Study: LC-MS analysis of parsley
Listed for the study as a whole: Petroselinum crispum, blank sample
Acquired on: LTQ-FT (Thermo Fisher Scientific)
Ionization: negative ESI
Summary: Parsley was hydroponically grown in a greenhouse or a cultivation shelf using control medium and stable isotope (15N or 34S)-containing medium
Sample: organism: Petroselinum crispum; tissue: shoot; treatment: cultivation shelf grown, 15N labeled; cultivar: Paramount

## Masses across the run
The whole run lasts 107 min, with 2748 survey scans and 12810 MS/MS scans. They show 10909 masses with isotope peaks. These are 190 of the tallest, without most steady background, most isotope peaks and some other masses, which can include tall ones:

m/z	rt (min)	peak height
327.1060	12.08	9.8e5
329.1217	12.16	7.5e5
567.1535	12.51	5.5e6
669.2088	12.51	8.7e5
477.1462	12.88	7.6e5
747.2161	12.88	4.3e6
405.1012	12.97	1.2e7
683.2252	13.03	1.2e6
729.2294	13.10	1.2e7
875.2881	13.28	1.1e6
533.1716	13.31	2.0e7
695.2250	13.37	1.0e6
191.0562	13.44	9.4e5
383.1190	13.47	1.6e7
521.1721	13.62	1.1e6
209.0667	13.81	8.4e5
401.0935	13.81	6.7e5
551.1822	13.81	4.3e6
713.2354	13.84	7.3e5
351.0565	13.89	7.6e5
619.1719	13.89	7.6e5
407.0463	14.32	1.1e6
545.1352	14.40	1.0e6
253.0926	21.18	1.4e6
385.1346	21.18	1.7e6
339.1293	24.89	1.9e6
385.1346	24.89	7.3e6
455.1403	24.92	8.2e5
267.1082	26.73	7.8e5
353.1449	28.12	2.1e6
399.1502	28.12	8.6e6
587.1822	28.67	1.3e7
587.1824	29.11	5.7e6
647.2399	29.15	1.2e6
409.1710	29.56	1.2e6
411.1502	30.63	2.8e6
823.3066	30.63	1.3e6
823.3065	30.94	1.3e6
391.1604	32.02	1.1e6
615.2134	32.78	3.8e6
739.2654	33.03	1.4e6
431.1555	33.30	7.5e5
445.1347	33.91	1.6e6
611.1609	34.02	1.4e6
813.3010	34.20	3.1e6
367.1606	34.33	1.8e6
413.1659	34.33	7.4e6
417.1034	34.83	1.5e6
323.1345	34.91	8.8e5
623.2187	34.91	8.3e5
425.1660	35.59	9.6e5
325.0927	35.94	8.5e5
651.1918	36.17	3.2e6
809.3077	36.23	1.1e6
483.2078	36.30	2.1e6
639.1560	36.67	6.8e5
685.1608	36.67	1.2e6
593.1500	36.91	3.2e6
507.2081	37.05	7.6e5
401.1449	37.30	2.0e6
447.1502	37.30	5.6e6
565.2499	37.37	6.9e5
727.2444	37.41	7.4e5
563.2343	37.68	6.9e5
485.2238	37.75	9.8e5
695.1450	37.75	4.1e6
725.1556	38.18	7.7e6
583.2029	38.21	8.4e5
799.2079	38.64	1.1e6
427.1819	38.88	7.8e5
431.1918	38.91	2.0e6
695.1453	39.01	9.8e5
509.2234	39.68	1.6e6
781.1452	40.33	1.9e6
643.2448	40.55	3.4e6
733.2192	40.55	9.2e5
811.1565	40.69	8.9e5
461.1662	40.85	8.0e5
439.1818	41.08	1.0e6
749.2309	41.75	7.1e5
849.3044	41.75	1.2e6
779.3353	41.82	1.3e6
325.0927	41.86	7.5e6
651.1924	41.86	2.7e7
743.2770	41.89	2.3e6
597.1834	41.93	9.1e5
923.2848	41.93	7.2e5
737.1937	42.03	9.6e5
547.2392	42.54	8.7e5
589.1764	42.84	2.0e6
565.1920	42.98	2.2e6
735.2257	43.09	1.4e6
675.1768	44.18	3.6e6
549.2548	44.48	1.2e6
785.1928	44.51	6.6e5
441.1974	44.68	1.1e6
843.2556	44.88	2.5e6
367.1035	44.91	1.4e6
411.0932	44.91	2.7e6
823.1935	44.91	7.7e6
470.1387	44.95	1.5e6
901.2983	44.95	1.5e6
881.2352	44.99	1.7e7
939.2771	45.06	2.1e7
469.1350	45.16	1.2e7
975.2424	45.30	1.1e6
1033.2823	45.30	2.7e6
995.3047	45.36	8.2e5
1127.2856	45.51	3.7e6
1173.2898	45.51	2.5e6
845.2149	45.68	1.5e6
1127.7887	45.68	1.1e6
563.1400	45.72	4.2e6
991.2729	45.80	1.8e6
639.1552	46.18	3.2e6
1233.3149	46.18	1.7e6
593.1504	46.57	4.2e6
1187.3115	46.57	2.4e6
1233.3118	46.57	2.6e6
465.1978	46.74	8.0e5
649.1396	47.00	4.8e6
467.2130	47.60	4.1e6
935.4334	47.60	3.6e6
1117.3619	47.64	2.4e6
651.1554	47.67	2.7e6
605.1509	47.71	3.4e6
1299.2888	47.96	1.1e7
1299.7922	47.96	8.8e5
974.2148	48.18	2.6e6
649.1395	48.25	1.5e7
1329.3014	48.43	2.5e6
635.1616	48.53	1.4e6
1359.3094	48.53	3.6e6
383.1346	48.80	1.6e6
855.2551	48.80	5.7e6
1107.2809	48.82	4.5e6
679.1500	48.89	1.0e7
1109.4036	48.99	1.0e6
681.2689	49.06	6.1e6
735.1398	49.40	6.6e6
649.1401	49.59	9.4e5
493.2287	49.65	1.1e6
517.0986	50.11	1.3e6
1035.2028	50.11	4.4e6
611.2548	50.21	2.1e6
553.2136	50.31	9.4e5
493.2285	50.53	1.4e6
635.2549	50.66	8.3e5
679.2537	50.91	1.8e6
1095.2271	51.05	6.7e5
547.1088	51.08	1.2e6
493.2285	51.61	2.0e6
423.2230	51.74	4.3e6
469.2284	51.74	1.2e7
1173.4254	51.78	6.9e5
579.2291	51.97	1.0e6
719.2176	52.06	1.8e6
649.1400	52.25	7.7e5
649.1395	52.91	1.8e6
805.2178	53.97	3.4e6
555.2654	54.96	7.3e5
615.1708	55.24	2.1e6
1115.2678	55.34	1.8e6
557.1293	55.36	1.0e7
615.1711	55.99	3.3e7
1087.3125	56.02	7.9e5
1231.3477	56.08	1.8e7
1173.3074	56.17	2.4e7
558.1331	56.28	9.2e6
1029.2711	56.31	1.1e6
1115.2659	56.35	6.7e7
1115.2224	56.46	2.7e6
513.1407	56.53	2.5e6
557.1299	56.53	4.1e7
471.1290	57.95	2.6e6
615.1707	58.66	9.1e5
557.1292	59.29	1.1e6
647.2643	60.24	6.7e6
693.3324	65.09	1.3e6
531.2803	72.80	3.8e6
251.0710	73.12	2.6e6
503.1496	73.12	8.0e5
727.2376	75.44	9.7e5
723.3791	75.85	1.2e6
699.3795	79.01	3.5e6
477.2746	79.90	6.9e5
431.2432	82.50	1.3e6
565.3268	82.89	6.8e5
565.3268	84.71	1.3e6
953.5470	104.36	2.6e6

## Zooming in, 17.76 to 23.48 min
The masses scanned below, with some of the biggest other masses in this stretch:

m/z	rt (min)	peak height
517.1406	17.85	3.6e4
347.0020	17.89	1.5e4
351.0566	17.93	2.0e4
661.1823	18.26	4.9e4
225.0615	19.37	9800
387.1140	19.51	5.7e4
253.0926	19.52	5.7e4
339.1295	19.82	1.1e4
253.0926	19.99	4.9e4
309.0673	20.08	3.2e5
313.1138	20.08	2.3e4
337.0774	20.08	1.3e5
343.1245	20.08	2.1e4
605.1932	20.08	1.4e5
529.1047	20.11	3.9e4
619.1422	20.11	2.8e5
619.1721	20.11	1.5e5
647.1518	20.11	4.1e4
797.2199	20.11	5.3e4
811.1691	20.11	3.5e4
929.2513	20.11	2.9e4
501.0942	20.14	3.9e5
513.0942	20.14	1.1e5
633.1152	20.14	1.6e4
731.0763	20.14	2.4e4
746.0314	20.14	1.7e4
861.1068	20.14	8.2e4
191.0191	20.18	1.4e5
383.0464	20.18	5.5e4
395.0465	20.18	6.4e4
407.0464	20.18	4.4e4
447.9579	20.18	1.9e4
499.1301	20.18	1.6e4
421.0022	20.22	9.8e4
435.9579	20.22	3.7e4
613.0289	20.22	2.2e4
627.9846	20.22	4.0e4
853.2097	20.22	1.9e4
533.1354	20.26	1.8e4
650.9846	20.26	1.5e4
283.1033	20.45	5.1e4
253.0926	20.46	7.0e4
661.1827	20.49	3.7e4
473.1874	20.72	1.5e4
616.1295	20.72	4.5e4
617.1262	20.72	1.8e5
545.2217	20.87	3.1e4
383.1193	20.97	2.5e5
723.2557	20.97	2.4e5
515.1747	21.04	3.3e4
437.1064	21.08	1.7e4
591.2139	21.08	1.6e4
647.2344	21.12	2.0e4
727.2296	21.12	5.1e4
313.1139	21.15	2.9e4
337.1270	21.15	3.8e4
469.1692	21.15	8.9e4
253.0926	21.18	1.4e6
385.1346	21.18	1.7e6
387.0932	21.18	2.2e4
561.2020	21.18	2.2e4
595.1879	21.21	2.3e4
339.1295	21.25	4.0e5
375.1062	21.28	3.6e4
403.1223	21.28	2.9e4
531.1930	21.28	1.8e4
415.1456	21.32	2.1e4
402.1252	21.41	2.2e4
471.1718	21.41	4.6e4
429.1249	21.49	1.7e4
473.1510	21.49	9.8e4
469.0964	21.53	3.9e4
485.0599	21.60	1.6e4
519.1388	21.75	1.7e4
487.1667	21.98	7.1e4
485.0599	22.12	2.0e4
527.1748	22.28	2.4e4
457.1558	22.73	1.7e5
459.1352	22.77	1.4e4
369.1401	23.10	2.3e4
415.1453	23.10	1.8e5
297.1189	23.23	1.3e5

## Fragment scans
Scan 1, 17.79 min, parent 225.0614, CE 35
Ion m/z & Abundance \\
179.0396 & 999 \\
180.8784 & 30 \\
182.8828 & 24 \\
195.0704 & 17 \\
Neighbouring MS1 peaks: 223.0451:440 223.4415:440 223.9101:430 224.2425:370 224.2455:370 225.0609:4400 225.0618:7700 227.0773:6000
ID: Best ion formula, uncertain: C7H13O8-. A better scan would help confirm this. Some main peaks are unassigned, so the spectrum may be mixed.

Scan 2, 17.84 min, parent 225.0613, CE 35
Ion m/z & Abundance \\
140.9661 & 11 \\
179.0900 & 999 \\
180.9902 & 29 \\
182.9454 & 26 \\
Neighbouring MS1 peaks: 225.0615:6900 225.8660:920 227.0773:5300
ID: Best ion formula, uncertain: C7H13O8-. A better scan would help confirm this. Some main peaks are unassigned, so the spectrum may be mixed.

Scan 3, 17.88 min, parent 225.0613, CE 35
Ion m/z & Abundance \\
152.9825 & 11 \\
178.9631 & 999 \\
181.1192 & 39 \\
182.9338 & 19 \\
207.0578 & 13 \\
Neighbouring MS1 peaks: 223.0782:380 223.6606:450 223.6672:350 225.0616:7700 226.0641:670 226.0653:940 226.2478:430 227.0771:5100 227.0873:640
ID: Best ion formula, uncertain: C7H13O8-. A better scan would help confirm this. Some main peaks are unassigned, so the spectrum may be mixed.

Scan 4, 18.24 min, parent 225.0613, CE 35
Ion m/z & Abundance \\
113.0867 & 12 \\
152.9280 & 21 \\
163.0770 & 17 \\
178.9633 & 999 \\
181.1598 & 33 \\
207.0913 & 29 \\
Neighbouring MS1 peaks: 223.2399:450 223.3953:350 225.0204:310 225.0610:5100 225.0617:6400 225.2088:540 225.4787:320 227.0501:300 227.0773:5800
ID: Best ion formula, uncertain: C7H13O8-. A better scan would help confirm this. Some main peaks are unassigned, so the spectrum may be mixed.

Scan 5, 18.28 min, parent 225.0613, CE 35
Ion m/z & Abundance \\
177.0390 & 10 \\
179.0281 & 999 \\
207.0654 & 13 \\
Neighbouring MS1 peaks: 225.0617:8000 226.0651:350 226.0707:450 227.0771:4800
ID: Best ion formula, uncertain: C7H13O8-. Some main peaks are unassigned, so the spectrum may be mixed.

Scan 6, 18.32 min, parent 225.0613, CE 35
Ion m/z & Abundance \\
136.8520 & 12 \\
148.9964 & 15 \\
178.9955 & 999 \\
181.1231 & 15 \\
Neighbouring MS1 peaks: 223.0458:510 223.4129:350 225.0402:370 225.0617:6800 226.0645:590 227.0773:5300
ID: Best ion formula, uncertain: C7H13O8-. A better scan would help confirm this. Some main peaks are unassigned, so the spectrum may be mixed.

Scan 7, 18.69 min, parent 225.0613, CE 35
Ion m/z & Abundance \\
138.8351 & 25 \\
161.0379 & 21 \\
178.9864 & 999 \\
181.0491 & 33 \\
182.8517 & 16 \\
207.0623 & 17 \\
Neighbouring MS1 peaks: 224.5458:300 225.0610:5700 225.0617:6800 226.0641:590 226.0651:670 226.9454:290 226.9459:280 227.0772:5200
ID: Best ion formula, uncertain: C7H13O8-. A better scan would help confirm this. Some main peaks are unassigned, so the spectrum may be mixed.

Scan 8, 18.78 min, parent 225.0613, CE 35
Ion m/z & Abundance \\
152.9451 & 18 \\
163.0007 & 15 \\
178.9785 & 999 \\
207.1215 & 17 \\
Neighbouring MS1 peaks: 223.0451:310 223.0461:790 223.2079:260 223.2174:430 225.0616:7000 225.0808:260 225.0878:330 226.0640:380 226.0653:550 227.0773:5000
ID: Best ion formula, uncertain: C7H13O8-. Some main peaks are unassigned, so the spectrum may be mixed.

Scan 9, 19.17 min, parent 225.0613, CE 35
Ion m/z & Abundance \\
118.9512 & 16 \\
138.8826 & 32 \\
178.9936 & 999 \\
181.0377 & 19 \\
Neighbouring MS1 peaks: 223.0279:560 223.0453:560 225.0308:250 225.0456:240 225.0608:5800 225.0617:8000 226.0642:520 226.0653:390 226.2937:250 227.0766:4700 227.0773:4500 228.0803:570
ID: Best ion formula, uncertain: C7H13O8-. Some main peaks are unassigned, so the spectrum may be mixed.

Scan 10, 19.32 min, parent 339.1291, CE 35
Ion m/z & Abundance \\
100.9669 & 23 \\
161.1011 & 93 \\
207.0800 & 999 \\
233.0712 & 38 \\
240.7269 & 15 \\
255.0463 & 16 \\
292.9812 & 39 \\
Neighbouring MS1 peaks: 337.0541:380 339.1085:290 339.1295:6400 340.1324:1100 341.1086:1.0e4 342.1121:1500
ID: Candidate ion formulas, none certain: C18H19N4OS- 0.20.

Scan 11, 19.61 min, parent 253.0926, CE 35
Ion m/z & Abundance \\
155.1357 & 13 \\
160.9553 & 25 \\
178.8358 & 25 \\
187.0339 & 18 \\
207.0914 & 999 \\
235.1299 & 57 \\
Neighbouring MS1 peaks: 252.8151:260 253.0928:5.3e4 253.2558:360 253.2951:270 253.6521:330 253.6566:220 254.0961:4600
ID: Best ion formula, uncertain: C9H17O8-. Some main peaks are unassigned, so the spectrum may be mixed.

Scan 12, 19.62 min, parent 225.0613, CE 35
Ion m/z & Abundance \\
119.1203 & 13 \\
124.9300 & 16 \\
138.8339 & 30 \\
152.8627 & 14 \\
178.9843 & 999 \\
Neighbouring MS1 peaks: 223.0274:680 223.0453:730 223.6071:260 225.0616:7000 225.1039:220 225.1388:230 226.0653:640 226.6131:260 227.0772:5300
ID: Best ion formula, uncertain: C7H13O8-. A better scan would help confirm this. Some main peaks are unassigned, so the spectrum may be mixed.

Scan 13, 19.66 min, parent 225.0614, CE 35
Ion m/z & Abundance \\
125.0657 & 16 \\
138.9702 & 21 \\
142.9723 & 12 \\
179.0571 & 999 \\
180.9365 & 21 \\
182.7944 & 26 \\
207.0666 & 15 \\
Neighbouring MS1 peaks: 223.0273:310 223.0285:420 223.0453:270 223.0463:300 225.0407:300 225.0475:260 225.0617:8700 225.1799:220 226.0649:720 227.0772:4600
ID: Best ion formula, uncertain: C7H13O8-.
Peak assignments:
  179.0571 C6H11O6- (loss of CH2O2)

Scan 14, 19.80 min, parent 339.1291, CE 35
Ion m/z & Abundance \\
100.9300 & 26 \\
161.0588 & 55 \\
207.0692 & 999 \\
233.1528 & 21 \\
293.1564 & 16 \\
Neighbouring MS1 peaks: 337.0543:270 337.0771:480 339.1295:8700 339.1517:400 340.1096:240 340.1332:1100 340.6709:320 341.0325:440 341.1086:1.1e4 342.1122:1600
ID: Candidate ion formulas, none certain: C18H19N4OS- 0.11.

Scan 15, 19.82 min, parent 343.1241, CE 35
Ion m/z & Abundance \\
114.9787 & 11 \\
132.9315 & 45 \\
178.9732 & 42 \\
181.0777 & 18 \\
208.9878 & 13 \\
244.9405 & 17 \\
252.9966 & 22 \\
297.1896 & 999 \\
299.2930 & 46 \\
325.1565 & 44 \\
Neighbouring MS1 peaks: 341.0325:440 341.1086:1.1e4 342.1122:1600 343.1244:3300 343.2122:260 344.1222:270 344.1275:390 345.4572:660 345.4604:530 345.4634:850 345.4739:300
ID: Best ion formula, uncertain: C12H23O11-. Some main peaks are unassigned, so the spectrum may be mixed.

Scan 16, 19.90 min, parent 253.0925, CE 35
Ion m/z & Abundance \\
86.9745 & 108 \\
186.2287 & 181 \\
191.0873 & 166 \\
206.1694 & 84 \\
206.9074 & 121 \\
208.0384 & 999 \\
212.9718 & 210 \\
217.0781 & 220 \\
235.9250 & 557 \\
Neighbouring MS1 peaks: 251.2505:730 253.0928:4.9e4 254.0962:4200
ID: Ion formula C9H17O8-; adduct and structure open. A better scan would help confirm this. Some main peaks are unassigned, so the spectrum may be mixed.

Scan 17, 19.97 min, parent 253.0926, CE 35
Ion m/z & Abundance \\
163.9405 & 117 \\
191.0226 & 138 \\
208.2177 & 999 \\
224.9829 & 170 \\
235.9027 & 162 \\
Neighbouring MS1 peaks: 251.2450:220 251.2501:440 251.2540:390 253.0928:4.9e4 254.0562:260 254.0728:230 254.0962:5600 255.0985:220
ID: Ion formula C9H17O8-; adduct and structure open. A better scan would help confirm this. Some main peaks are unassigned, so the spectrum may be mixed.

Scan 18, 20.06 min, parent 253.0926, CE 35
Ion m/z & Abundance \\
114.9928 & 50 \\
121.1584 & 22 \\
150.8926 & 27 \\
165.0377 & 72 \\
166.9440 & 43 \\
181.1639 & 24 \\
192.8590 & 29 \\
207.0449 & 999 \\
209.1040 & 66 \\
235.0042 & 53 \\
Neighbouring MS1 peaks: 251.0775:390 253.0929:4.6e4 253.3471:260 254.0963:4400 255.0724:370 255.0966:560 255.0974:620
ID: Best ion formula, uncertain: C9H17O8-. Some main peaks are unassigned, so the spectrum may be mixed.

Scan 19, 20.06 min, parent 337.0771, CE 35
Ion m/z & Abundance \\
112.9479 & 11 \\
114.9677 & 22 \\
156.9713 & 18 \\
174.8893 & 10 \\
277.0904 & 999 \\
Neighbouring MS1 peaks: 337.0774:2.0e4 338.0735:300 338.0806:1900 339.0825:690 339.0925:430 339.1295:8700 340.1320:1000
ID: Best ion formula, uncertain: C12H17O11-. A better scan would help confirm this.

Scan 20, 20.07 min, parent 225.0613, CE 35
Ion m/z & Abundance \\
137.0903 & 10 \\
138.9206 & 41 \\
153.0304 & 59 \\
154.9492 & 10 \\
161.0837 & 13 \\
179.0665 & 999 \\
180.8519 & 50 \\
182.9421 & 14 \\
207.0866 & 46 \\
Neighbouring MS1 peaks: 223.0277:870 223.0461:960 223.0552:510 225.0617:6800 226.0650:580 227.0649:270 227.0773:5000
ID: Best ion formula, uncertain: C7H13O8-. A better scan would help confirm this. Some main peaks are unassigned, so the spectrum may be mixed.

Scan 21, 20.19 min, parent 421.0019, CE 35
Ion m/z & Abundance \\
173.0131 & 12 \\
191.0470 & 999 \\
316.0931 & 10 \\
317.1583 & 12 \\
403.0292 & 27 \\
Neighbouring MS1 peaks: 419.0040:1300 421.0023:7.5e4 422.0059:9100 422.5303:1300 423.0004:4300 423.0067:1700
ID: Candidate ion formulas, none certain: C15H13BrF3N2O4- 0.89. If right, neutral C15H14BrF3N2O4, [M-H]-.

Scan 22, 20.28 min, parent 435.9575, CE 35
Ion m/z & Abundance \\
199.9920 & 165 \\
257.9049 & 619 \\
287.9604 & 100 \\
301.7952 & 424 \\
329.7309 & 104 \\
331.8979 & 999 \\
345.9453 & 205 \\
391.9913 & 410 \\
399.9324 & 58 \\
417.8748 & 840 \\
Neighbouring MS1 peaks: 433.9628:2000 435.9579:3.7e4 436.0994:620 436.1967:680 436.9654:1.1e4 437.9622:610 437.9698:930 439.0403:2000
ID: Likely inorganic or metal-containing ion.

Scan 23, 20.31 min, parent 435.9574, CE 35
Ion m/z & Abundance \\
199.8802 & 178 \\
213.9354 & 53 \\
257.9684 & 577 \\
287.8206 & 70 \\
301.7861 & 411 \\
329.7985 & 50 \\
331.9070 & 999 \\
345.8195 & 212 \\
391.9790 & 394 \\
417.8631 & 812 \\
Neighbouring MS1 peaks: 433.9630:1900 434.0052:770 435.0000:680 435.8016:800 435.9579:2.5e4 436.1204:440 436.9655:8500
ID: Likely inorganic or metal-containing ion.

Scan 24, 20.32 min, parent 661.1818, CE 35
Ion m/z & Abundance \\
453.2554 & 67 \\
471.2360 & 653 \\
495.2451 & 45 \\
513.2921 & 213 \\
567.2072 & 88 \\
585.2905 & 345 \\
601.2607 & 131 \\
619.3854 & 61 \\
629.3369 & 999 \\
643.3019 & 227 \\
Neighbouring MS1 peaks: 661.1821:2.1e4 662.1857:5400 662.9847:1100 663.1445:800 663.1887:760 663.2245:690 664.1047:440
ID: Best ion formula, uncertain: C24H37O21-. This ion alone may not settle the call. Some main peaks are unassigned, so the spectrum may be mixed.

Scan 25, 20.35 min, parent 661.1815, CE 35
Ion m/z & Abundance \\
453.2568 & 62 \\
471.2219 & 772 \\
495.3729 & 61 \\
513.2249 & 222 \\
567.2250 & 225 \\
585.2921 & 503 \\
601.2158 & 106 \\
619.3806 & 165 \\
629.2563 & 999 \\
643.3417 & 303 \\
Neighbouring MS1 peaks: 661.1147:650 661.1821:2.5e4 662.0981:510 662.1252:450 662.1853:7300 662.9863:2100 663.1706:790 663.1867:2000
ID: Best ion formula, uncertain: C24H37O21-. This ion alone may not settle the call. Some main peaks are unassigned, so the spectrum may be mixed.

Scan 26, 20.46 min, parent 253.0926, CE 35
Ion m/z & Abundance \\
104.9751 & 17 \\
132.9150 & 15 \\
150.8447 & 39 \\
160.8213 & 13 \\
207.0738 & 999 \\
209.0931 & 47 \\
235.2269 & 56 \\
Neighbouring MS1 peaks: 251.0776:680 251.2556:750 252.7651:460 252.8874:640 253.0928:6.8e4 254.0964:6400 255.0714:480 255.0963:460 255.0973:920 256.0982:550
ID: Best ion formula, uncertain: C9H17O8-. Some main peaks are unassigned, so the spectrum may be mixed.

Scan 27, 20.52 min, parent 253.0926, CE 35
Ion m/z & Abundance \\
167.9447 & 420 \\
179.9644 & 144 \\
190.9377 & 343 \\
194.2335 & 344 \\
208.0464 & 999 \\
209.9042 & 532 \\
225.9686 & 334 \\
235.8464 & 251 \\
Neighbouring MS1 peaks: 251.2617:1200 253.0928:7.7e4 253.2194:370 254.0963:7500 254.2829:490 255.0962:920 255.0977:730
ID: Best ion formula, uncertain: C9H17O8-. Some main peaks are unassigned, so the spectrum may be mixed.

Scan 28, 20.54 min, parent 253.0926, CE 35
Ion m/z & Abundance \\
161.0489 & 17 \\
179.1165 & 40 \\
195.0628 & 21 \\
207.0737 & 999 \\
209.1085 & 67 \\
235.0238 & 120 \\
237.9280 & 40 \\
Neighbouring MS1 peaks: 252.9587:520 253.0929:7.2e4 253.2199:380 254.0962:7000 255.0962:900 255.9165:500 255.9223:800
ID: Best ion formula, uncertain: C9H17O8-. Some main peaks are unassigned, so the spectrum may be mixed.

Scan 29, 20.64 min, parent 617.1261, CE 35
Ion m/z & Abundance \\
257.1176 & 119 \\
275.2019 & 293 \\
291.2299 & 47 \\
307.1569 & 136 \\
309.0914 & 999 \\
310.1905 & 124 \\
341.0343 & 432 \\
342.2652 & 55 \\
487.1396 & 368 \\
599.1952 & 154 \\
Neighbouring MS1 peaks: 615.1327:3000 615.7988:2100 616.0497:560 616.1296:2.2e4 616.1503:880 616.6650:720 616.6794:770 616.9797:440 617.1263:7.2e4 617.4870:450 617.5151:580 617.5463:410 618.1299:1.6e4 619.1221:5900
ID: C19H31N4O15P2- fits the precursor's mass; [M-H]- of C19H32N4O15P2. Structure not assigned.

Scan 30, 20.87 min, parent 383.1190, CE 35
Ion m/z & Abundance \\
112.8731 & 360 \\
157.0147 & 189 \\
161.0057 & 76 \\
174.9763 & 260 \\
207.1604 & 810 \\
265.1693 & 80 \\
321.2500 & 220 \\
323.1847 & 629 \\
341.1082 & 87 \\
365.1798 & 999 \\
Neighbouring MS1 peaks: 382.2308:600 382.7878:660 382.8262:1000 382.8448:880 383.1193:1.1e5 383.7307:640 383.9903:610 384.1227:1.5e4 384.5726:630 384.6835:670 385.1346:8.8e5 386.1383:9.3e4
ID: Best ion formula, uncertain: C14H23O12-. Some main peaks are unassigned, so the spectrum may be mixed.

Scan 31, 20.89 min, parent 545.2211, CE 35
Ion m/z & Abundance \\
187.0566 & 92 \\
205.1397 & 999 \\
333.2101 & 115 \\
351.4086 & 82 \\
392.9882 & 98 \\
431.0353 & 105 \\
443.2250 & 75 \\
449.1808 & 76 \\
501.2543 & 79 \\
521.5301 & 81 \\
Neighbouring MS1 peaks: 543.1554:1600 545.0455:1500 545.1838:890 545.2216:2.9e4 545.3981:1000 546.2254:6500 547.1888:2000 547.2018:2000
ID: Candidate ion formulas, none certain: C28H32F3N4O2S- 0.15.

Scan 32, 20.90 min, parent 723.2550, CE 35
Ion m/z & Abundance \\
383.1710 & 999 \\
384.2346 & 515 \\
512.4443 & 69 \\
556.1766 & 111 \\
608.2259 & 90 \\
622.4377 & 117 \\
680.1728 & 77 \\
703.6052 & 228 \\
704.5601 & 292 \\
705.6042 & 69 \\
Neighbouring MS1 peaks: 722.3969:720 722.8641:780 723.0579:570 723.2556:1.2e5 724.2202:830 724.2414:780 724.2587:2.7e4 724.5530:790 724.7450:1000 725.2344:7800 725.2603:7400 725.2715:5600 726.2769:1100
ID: Candidate ion formulas, none certain: C40H39N2O11- 0.40.

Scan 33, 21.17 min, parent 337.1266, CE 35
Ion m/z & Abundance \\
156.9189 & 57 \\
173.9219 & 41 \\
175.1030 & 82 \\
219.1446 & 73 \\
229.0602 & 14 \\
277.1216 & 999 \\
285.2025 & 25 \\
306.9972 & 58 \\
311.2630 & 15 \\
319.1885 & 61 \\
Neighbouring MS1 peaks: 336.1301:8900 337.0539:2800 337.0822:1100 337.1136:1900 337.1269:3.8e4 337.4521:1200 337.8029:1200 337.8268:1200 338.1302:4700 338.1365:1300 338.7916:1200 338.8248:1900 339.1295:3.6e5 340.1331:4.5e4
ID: Candidate ion formulas, none certain: C13H25N2O4S2- 0.36.

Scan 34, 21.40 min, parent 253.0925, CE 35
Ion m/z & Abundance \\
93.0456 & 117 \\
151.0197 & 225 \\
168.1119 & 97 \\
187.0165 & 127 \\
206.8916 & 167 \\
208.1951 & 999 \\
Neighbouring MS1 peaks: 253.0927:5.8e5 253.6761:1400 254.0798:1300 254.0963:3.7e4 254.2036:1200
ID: Best ion formula, uncertain: C9H17O8-. Some main peaks are unassigned, so the spectrum may be mixed.

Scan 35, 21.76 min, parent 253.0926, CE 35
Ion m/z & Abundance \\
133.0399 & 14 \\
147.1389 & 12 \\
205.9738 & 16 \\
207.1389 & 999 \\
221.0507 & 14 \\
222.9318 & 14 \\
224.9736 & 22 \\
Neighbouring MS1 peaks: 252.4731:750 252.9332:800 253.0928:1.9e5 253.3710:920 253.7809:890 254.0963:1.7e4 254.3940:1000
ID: Best ion formula, uncertain: C9H17O8-. Some main peaks are unassigned, so the spectrum may be mixed.

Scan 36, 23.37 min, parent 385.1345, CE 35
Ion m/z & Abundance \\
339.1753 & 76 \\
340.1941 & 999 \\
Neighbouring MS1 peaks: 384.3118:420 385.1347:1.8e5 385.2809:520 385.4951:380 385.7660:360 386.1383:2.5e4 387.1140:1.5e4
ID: Best ion formula, uncertain: C14H25O12-. This ion alone may not settle the call. Some main peaks are unassigned, so the spectrum may be mixed.

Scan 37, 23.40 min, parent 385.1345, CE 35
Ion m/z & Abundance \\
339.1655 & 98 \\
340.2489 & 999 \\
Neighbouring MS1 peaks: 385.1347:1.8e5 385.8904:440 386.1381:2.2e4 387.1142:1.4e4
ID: Best ion formula, uncertain: C14H25O12-. This ion alone may not settle the call. Some main peaks are unassigned, so the spectrum may be mixed.

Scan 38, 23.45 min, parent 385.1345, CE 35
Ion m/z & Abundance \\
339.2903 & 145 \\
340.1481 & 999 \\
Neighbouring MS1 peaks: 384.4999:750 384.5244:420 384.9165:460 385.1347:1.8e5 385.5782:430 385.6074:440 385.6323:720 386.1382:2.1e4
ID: Best ion formula, uncertain: C14H25O12-. This ion alone may not settle the call. Some main peaks are unassigned, so the spectrum may be mixed.

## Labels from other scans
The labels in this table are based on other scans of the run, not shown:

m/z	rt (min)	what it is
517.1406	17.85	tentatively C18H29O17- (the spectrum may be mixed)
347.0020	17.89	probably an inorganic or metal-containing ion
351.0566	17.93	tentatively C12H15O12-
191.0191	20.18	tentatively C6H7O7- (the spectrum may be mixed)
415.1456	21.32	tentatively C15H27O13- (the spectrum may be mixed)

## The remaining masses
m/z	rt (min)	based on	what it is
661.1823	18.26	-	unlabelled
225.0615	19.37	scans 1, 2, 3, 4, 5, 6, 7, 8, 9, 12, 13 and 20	tentatively C7H13O8- (the spectrum may be mixed)
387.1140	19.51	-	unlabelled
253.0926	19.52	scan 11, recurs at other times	tentatively C9H17O8- (the spectrum may be mixed) (perhaps background, or a peak's tail)
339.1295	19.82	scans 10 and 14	unlabelled
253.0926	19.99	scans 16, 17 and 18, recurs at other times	probably C9H17O8- (the spectrum may be mixed) (perhaps background, or a peak's tail)
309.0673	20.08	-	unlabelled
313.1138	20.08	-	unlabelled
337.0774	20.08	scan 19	tentatively C12H17O11-
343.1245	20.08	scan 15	tentatively C12H23O11- (the spectrum may be mixed)
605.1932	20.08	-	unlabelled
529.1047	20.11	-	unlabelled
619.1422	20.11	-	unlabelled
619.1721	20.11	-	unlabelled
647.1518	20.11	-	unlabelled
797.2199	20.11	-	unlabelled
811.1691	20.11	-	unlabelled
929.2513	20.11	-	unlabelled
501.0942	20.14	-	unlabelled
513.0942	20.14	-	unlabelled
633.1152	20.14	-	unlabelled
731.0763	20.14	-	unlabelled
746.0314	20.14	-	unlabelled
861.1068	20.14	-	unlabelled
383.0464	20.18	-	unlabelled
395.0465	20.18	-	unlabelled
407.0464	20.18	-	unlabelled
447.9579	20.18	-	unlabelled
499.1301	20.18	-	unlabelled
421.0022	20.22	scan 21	unlabelled
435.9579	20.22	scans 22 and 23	probably an inorganic or metal-containing ion
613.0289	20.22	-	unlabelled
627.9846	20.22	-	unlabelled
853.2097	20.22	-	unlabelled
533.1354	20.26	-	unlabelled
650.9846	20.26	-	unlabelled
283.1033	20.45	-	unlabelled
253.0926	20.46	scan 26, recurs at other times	tentatively C9H17O8- (the spectrum may be mixed) (perhaps background, or a peak's tail)
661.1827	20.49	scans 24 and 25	tentatively C24H37O21- (the spectrum may be mixed)
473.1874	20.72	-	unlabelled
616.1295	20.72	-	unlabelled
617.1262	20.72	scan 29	probably C19H32N4O15P2 [M-H]-
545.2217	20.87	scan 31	unlabelled
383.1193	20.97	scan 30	tentatively C14H23O12- (the spectrum may be mixed)
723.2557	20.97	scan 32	unlabelled
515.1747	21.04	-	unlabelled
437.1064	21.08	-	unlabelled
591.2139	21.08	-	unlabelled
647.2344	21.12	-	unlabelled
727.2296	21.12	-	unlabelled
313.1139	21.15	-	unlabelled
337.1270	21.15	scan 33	unlabelled
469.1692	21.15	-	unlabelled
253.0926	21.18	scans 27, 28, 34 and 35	tentatively C9H17O8- (the spectrum may be mixed)
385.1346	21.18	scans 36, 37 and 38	tentatively C14H25O12- (the spectrum may be mixed), which with 339.1295 and 375.1062 fits [M+HCOO]- of C13H24O10
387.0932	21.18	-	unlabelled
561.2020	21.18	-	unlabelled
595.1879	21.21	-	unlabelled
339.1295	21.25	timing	probably [M-H]- of the molecule that gives 385.1346 (tentatively C13H24O10)
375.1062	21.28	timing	probably [M+Cl]- of the molecule that gives 385.1346 (tentatively C13H24O10)
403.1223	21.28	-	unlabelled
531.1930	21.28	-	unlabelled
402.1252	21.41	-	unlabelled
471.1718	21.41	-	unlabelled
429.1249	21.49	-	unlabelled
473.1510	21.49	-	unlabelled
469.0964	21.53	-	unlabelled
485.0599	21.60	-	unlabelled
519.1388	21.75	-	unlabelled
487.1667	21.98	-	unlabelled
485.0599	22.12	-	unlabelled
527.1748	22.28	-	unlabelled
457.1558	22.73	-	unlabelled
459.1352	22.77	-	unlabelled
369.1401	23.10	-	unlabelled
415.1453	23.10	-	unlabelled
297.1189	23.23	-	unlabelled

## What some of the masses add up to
- At 21.18 min, 3 masses probably come from one molecule, C13H24O10: 385.1346 [M+HCOO]-, 339.1295 [M-H]- and 375.1062 [M+Cl]-.